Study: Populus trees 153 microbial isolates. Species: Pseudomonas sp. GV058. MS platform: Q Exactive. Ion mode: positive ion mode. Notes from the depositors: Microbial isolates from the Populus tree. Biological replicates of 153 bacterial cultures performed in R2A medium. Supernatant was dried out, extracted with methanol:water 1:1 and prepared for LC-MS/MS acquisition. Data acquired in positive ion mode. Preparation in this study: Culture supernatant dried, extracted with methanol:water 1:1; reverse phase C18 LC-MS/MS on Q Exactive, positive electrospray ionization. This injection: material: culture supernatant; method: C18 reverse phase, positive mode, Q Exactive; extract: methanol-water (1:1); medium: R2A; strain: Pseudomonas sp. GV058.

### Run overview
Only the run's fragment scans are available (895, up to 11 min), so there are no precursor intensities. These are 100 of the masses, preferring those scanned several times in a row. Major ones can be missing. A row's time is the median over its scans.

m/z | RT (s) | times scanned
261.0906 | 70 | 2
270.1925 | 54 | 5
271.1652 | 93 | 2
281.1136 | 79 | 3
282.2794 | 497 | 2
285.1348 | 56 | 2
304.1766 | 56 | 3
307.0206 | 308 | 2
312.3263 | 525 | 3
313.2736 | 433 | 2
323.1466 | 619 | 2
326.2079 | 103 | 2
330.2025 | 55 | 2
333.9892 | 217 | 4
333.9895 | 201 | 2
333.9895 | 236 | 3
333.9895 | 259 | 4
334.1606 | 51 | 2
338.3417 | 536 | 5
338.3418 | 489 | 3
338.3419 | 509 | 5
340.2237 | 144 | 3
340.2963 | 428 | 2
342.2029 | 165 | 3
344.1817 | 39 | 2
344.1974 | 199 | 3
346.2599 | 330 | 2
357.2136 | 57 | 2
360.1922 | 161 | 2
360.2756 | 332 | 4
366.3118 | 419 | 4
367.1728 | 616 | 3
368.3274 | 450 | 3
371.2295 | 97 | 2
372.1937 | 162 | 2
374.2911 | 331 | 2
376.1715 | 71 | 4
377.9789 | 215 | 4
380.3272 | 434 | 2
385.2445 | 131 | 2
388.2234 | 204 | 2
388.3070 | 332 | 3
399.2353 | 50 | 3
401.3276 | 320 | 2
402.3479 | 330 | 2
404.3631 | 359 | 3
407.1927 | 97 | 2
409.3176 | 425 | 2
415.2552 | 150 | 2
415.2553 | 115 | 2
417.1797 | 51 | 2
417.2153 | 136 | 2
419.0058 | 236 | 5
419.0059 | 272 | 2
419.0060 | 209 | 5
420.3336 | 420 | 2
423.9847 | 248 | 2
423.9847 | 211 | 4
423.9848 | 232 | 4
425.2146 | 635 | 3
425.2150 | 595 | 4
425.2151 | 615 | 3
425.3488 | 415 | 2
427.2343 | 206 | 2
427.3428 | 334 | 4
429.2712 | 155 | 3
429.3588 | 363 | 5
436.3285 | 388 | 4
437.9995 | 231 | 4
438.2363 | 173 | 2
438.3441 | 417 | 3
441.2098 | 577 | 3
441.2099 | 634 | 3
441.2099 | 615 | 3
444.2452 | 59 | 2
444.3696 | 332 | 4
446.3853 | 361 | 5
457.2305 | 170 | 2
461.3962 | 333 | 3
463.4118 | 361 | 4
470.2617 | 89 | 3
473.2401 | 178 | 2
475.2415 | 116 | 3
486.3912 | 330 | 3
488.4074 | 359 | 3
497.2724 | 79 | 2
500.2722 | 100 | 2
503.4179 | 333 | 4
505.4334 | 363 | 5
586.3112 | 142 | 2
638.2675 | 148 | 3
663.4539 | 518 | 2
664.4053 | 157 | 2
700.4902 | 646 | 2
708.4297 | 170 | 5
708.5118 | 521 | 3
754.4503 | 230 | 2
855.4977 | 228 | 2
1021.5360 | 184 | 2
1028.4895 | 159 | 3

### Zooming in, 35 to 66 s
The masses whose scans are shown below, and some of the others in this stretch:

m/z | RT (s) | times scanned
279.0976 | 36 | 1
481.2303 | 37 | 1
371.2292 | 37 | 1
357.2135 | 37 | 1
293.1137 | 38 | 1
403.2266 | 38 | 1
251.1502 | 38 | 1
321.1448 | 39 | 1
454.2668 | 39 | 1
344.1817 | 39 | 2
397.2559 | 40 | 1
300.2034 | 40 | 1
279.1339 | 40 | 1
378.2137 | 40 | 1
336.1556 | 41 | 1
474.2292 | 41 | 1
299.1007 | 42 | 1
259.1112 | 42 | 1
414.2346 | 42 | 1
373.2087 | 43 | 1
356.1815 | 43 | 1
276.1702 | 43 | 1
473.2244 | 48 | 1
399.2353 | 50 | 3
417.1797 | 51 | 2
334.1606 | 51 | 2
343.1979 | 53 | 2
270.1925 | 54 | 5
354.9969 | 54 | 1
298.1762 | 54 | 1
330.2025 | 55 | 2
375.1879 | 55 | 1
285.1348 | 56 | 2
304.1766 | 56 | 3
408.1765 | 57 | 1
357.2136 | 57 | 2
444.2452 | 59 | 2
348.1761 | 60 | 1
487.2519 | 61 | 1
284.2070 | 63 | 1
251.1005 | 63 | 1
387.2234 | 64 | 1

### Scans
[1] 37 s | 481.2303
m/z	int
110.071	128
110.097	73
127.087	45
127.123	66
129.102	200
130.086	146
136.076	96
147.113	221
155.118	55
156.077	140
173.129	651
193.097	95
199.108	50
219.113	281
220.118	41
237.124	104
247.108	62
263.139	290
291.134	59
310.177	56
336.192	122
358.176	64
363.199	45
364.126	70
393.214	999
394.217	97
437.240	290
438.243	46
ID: Precursor loses CO2 to 437.240. By mass alone: 173.129 C8H17N2O2+, 156.077 C6H10N3O2+, 155.118 C8H15N2O+, 147.113 C6H15N2O2+, 136.076 C8H10NO+, 130.086 C6H12NO2+, 127.123 C7H15N2+, 110.097 C7H12N+, 110.071 C5H8N3+. Candidate ion formulas, none certain: C22H33N4O8+, score 0.08. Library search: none.

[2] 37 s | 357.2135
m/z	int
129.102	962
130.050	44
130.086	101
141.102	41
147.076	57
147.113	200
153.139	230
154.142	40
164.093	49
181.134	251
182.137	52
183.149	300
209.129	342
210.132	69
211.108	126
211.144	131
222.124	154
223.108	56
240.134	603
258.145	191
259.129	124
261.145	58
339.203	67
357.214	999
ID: Likely formula C16H28N4O5 ([M+H]+, ion C16H29N4O5+).
Peaks: 130.050 C5H8NO3+ | 130.086 C6H12NO2+ | 141.102 C7H13N2O+ | 147.076 C5H11N2O3+ | 147.113 C6H15N2O2+ | 153.139 C9H17N2+ | 181.134 C10H17N2O+ | 183.149 C10H19N2O+ | 209.129 C11H17N2O2+ | 211.108 C10H15N2O3+ | 211.144 C11H19N2O2+ | 222.124 C11H16N3O2+ | 223.108 C11H15N2O3+ | 240.134 C11H18N3O3+ | 258.145 C11H20N3O4+ (C5H9NO lost) | 259.129 C11H19N2O5+ (C5H10N2 lost) | 261.145 C11H21N2O5+ (C5H8N2 lost) | 339.203 C16H27N4O4+ (H2O lost) | 357.214 C16H29N4O5+ (precursor)

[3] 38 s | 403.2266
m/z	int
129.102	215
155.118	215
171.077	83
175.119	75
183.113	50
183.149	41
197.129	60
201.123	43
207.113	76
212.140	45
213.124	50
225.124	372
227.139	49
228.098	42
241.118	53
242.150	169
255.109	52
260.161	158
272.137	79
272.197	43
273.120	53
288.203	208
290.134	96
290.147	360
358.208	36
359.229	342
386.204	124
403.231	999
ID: By mass alone: 171.077 C7H11N2O3+, 155.118 C8H15N2O+. Formula: undetermined. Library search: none.

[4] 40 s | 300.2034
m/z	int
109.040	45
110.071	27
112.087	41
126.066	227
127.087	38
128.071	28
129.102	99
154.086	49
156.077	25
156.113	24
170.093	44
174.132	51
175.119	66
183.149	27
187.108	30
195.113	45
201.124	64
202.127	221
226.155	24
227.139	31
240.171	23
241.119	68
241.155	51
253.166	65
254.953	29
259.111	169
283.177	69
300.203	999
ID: Precursor loses NH3 to 283.177. By mass alone: 170.093 C7H12N3O2+, 156.113 C7H14N3O+, 156.077 C6H10N3O2+, 127.087 C6H11N2O+, 126.066 C5H8N3O+, 112.087 C5H10N3+, 110.071 C5H8N3+, 109.040 C5H5N2O+. Formula: undetermined. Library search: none.

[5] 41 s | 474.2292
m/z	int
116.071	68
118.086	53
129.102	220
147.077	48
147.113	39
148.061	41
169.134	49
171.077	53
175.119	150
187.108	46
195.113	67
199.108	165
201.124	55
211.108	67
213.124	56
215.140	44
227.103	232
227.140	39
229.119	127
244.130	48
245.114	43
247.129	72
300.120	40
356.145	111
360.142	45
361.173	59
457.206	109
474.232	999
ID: By mass alone: 171.077 C7H11N2O3+, 169.134 C9H17N2O+, 148.061 C5H10NO4+, 147.113 C6H15N2O2+, 147.077 C5H11N2O3+, 118.086 C5H12NO2+, 116.071 C5H10NO2+. Candidate ion formulas, none certain: C18H32N7O8+, score 0.17. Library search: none.

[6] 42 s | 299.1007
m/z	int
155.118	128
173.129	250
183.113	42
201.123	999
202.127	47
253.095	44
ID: Likely formula C9H19N2O7P ([M+H]+, ion C9H20N2O7P+). Likely class: Carboxylic acids and derivatives.
Peaks: 155.118 C8H15N2O+ | 173.129 C8H17N2O2+ | 201.123 C9H17N2O3+ (H3PO4 lost) | 253.095 C8H18N2O5P+ (CH2O2 lost)

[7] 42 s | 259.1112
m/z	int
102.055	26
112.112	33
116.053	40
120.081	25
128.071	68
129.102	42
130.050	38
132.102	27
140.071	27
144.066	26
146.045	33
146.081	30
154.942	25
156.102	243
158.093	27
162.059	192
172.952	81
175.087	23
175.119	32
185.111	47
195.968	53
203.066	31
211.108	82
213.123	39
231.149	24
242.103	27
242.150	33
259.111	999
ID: Best ion formula, uncertain: C11H19N2O3S+. This spectrum alone may not be enough to confirm it.
Chance of each structure for C11H18N2O3S [M+H]+: COC(=O)CCCCC1SCC2NC(=O)NC21 0.33 | something else 0.67
Peaks: 102.055 C4H8NO2+ | 112.112 C7H14N+ | 116.053 C5H10NS+ | 120.081 C8H10N+ | 128.071 C6H10NO2+ | 130.050 C5H8NO3+ | 132.102 C6H14NO2+ | 140.071 C7H10NO2+ | 144.066 C6H10NO3+ | 146.081 C6H12NO3+ | 156.102 C8H14NO2+ | 162.059 C6H12NO2S+ (C5H7NO lost) | 175.087 C10H11N2O+ | 185.111 C9H17N2S+ (C2H2O3 lost) | 211.108 C10H15N2O3+ (CH4S lost) | 213.123 C10H17N2O3+ (CH2S lost) | 259.111 C11H19N2O3S+ (precursor)

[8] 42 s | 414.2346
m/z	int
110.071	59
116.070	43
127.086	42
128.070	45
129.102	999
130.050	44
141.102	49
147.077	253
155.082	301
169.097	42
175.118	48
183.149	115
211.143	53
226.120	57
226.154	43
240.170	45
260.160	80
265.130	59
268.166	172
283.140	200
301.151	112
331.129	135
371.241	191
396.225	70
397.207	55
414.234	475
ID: Likely formula C18H31N5O6 ([M+H]+, ion C18H32N5O6+).
Peaks: 110.071 C5H8N3+ | 116.070 C5H10NO2+ | 127.086 C6H11N2O+ | 128.070 C6H10NO2+ | 130.050 C5H8NO3+ | 141.102 C7H13N2O+ | 147.077 C5H11N2O3+ | 155.082 C7H11N2O2+ | 169.097 C8H13N2O2+ | 175.118 C6H15N4O2+ | 183.149 C10H19N2O+ | 211.143 C11H19N2O2+ | 226.120 C10H16N3O3+ | 226.154 C11H20N3O2+ | 260.160 C11H22N3O4+ | 265.130 C12H17N4O3+ | 268.166 C13H22N3O3+ | 283.140 C12H19N4O4+ | 301.151 C12H21N4O5+ | 396.225 C18H30N5O5+ (H2O lost) | 397.207 C18H29N4O6+ (NH3 lost) | 414.234 C18H32N5O6+ (precursor)

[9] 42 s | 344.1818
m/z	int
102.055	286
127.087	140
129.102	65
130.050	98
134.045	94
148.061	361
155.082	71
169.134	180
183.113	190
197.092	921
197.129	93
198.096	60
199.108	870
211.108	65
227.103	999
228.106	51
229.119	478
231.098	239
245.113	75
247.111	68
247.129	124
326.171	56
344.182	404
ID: Likely formula C15H25N3O6 ([M+H]+, ion C15H26N3O6+). Likely class: Carboxylic acids and derivatives.
Chance of each structure for C15H25N3O6 [M+H]+: Pro-Glu-Val, CC(C)C(NC(=O)C(CCC(=O)O)NC(=O)C1CCCN1)C(=O)O 0.43 | something else 0.57
Peaks: 102.055 C4H8NO2+ | 127.087 C6H11N2O+ | 130.050 C5H8NO3+ | 134.045 C4H8NO4+ | 148.061 C5H10NO4+ | 155.082 C7H11N2O2+ | 169.134 C9H17N2O+ | 183.113 C9H15N2O2+ | 197.092 C9H13N2O3+ | 197.129 C10H17N2O2+ | 199.108 C9H15N2O3+ | 211.108 C10H15N2O3+ | 227.103 C10H15N2O4+ | 229.119 C10H17N2O4+ | 231.098 C9H15N2O5+ | 245.113 C10H17N2O5+ (C5H9NO lost) | 247.129 C10H19N2O5+ (C5H7NO lost) | 326.171 C15H24N3O5+ (H2O lost) | 344.182 C15H26N3O6+ (precursor)

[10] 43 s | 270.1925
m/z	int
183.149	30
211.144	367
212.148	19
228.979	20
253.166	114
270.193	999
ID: Likely formula C12H23N5O2 ([M+H]+, ion C12H24N5O2+). Likely class: Carboxylic acids and derivatives.
Chance of each structure for C12H23N5O2 [M+H]+: cyclo(L-Leu-Arg), CC(C)CC1NC(=O)C(CCCNC(=N)N)NC1=O 0.42 | CCC(C)C1NC(=O)C(CCCNC(=N)N)NC1=O (in silico) 0.04 | something else 0.54
Peaks: 183.149 C10H19N2O+ (C2H5N3O lost) | 211.144 C11H19N2O2+ (CH5N3 lost) | 253.166 C12H21N4O2+ (NH3 lost) | 270.193 C12H24N5O2+ (precursor)

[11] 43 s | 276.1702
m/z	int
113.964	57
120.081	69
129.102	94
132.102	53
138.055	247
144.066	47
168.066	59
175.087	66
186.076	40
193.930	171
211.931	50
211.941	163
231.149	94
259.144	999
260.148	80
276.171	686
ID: Best ion formula, uncertain: C15H22N3O2+.
Chance of each structure for C15H21N3O2 [M+H]+: 3-(4-aminobutyl)-6-benzylpiperazine-2,5-dione, NCCCCC1NC(=O)C(Cc2ccccc2)NC1=O 0.28 | something else 0.72
Peaks: 120.081 C8H10N+ | 132.102 C6H14NO2+ | 138.055 C7H8NO2+ | 175.087 C10H11N2O+ | 231.149 C14H19N2O+ (CH3NO lost) | 259.144 C15H19N2O2+ (NH3 lost) | 276.171 C15H22N3O2+ (precursor)

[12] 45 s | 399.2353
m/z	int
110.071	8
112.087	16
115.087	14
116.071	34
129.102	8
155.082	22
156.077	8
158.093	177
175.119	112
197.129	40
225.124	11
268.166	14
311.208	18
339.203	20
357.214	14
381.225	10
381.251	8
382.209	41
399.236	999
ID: Likely formula C17H30N6O5 ([M+H]+, ion C17H31N6O5+).
Peaks: 110.071 C5H8N3+ | 112.087 C5H10N3+ | 115.087 C5H11N2O+ | 116.071 C5H10NO2+ | 155.082 C7H11N2O2+ | 156.077 C6H10N3O2+ | 158.093 C6H12N3O2+ | 175.119 C6H15N4O2+ | 197.129 C10H17N2O2+ | 225.124 C11H17N2O3+ | 268.166 C13H22N3O3+ | 311.208 C15H27N4O3+ (C2H4N2O2 lost) | 339.203 C16H27N4O4+ (CH4N2O lost) | 357.214 C16H29N4O5+ (CH2N2 lost) | 381.225 C17H29N6O4+ (H2O lost) | 382.209 C17H28N5O5+ (NH3 lost) | 399.236 C17H31N6O5+ (precursor)

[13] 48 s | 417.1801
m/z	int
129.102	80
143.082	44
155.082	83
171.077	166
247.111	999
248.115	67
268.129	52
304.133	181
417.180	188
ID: Likely formula C17H28N4O6S ([M+H]+, ion C17H29N4O6S+).
Peaks: 143.082 C6H11N2O2+ | 155.082 C7H11N2O2+ | 171.077 C7H11N2O3+ | 247.111 C10H19N2O3S+ | 268.129 C12H18N3O4+ | 304.133 C12H22N3O4S+ | 417.180 C17H29N4O6S+ (precursor)

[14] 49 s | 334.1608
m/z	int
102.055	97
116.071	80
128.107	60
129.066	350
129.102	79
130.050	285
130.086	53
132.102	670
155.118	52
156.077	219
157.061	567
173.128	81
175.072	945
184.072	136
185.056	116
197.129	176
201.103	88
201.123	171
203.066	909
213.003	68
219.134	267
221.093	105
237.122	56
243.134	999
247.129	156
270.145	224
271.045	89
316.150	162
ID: Likely formula C13H23N3O7 ([M+H]+, ion C13H24N3O7+).
Peaks: 102.055 C4H8NO2+ | 116.071 C5H10NO2+ | 128.107 C7H14NO+ | 129.066 C5H9N2O2+ | 130.050 C5H8NO3+ | 130.086 C6H12NO2+ | 132.102 C6H14NO2+ | 155.118 C8H15N2O+ | 156.077 C6H10N3O2+ | 157.061 C6H9N2O3+ | 173.128 C8H17N2O2+ | 175.072 C6H11N2O4+ | 184.072 C7H10N3O3+ | 185.056 C7H9N2O4+ | 197.129 C10H17N2O2+ | 201.103 C12H13N2O+ | 201.123 C9H17N2O3+ | 203.066 C7H11N2O5+ | 219.134 C9H19N2O4+ | 221.093 C11H13N2O3+ | 243.134 C11H19N2O4+ (C2H5NO3 lost) | 247.129 C10H19N2O5+ (C3H5NO2 lost) | 270.145 C12H20N3O4+ (CH2O2 + H2O lost) | 316.150 C13H22N3O6+ (H2O lost)

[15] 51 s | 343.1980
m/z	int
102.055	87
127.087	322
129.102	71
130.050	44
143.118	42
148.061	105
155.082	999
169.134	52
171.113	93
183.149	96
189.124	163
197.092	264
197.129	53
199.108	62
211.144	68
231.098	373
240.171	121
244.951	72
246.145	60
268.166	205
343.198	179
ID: Likely formula C15H26N4O5 ([M+H]+, ion C15H27N4O5+). Likely class: Polypeptides.
Peaks: 102.055 C4H8NO2+ | 127.087 C6H11N2O+ | 130.050 C5H8NO3+ | 143.118 C7H15N2O+ | 148.061 C5H10NO4+ | 155.082 C7H11N2O2+ | 169.134 C9H17N2O+ | 171.113 C8H15N2O2+ | 183.149 C10H19N2O+ | 189.124 C8H17N2O3+ | 197.092 C9H13N2O3+ | 197.129 C10H17N2O2+ | 199.108 C9H15N2O3+ | 211.144 C11H19N2O2+ | 231.098 C9H15N2O5+ | 240.171 C12H22N3O2+ | 246.145 C10H20N3O4+ (C5H7NO lost) | 268.166 C13H22N3O3+ (C2H5NO2 lost) | 343.198 C15H27N4O5+ (precursor)

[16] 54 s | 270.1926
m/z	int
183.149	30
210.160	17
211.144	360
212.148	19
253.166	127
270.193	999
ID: Likely formula C12H23N5O2 ([M+H]+, ion C12H24N5O2+). Likely class: Carboxylic acids and derivatives.
Chance of each structure for C12H23N5O2 [M+H]+: cyclo(L-Leu-Arg), CC(C)CC1NC(=O)C(CCCNC(=N)N)NC1=O 0.43 | CCC(C)C1NC(=O)C(CCCNC(=N)N)NC1=O (in silico) 0.04 | something else 0.53
Peaks: 183.149 C10H19N2O+ (C2H5N3O lost) | 210.160 C11H20N3O+ (CH4N2O lost) | 211.144 C11H19N2O2+ (CH5N3 lost) | 253.166 C12H21N4O2+ (NH3 lost) | 270.193 C12H24N5O2+ (precursor)

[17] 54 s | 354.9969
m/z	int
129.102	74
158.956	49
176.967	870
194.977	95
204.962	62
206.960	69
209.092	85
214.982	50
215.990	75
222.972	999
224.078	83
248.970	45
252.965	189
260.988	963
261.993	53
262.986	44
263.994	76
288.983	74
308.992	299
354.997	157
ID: Precursor loses CH2O2 to 308.992. Candidate ion formulas, none certain: C10H11O12S+, score 0.21. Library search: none.

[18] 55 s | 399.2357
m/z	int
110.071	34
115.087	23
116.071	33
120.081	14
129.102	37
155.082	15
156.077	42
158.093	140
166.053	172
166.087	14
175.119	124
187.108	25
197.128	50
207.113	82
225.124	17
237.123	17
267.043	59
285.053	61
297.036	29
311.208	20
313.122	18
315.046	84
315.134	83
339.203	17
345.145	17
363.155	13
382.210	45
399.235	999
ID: Likely formula C17H30N6O5 ([M+H]+, ion C17H31N6O5+). A better scan would help confirm this.
Chance of each structure for C17H30N6O5 [M+H]+: CC(C)CC(NC(=O)C1CCC(=O)N1)C(=O)NC(CCCN=C(N)N)C(=O)O 0.11 | something else 0.89
Peaks: 110.071 C5H8N3+ | 115.087 C5H11N2O+ | 116.071 C5H10NO2+ | 120.081 C8H10N+ | 155.082 C7H11N2O2+ | 156.077 C6H10N3O2+ | 158.093 C6H12N3O2+ | 166.053 C11H6N2+• | 166.087 C9H12NO2+ | 175.119 C6H15N4O2+ | 187.108 C8H15N2O3+ | 197.128 C10H17N2O2+ | 207.113 C11H15N2O2+ | 225.124 C11H17N2O3+ | 237.123 C12H17N2O3+ | 311.208 C15H27N4O3+ (C2H4N2O2 lost) | 339.203 C16H27N4O4+ (CH4N2O lost) | 382.210 C17H28N5O5+ (NH3 lost) | 399.235 C17H31N6O5+ (precursor)

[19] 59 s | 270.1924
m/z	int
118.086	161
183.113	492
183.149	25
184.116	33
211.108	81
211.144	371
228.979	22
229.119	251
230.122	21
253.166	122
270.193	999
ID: Likely formula C12H23N5O2 ([M+H]+, ion C12H24N5O2+). Likely class: Carboxylic acids and derivatives.
Chance of each structure for C12H23N5O2 [M+H]+: cyclo(L-Leu-Arg), CC(C)CC1NC(=O)C(CCCNC(=N)N)NC1=O 0.50 | CCC(C)C1NC(=O)C(CCCNC(=N)N)NC1=O (in silico) 0.06 | something else 0.44
Peaks: 118.086 C5H12NO2+ | 183.113 C9H15N2O2+ (C3H9N3 lost) | 183.149 C10H19N2O+ (C2H5N3O lost) | 211.144 C11H19N2O2+ (CH5N3 lost) | 253.166 C12H21N4O2+ (NH3 lost) | 270.193 C12H24N5O2+ (precursor)

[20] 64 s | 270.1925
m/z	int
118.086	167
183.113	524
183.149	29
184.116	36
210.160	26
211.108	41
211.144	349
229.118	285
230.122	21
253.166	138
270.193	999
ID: Likely formula C12H23N5O2 ([M+H]+, ion C12H24N5O2+). Likely class: Carboxylic acids and derivatives.
Chance of each structure for C12H23N5O2 [M+H]+: cyclo(L-Leu-Arg), CC(C)CC1NC(=O)C(CCCNC(=N)N)NC1=O 0.50 | CCC(C)C1NC(=O)C(CCCNC(=N)N)NC1=O (in silico) 0.06 | something else 0.44
Peaks: 118.086 C5H12NO2+ | 183.113 C9H15N2O2+ (C3H9N3 lost) | 183.149 C10H19N2O+ (C2H5N3O lost) | 210.160 C11H20N3O+ (CH4N2O lost) | 211.144 C11H19N2O2+ (CH5N3 lost) | 253.166 C12H21N4O2+ (NH3 lost) | 270.193 C12H24N5O2+ (precursor)

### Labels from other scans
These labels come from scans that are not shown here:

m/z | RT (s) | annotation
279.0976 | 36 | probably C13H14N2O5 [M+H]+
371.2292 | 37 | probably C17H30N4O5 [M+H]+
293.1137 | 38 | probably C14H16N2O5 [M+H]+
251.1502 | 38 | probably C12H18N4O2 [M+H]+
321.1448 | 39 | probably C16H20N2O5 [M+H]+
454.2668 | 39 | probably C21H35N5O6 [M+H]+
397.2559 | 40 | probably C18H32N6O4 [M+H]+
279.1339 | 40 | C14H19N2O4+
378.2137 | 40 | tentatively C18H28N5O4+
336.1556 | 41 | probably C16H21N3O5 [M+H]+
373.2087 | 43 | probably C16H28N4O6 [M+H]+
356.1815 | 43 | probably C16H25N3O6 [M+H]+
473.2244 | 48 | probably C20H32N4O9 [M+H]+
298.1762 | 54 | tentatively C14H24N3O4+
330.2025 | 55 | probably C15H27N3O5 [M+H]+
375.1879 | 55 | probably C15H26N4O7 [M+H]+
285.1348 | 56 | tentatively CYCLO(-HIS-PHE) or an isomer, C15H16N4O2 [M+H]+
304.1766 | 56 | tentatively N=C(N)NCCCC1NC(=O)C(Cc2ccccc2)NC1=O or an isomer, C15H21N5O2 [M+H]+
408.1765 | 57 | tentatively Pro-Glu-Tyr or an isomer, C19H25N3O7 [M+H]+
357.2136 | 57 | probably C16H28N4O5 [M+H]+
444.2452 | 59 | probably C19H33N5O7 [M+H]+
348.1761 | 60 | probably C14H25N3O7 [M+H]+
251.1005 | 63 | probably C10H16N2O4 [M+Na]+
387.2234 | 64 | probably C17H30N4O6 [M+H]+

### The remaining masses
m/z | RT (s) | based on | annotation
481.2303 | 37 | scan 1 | unknown
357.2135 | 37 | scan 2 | probably C16H28N4O5 [M+H]+
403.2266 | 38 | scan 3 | unknown
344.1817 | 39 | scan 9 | probably C15H25N3O6 [M+H]+
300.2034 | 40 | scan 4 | unknown
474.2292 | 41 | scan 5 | unknown
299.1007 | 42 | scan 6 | probably C9H19N2O7P [M+H]+
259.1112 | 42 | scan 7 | tentatively C11H19N2O3S+
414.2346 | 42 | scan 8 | probably C18H31N5O6 [M+H]+
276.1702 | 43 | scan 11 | tentatively C15H22N3O2+
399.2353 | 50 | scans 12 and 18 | probably C17H30N6O5 [M+H]+
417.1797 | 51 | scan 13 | probably C17H28N4O6S [M+H]+
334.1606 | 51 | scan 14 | probably C13H23N3O7 [M+H]+
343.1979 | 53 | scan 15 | probably C15H26N4O5 [M+H]+
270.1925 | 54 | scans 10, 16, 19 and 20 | probably C12H23N5O2 [M+H]+
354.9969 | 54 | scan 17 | unknown
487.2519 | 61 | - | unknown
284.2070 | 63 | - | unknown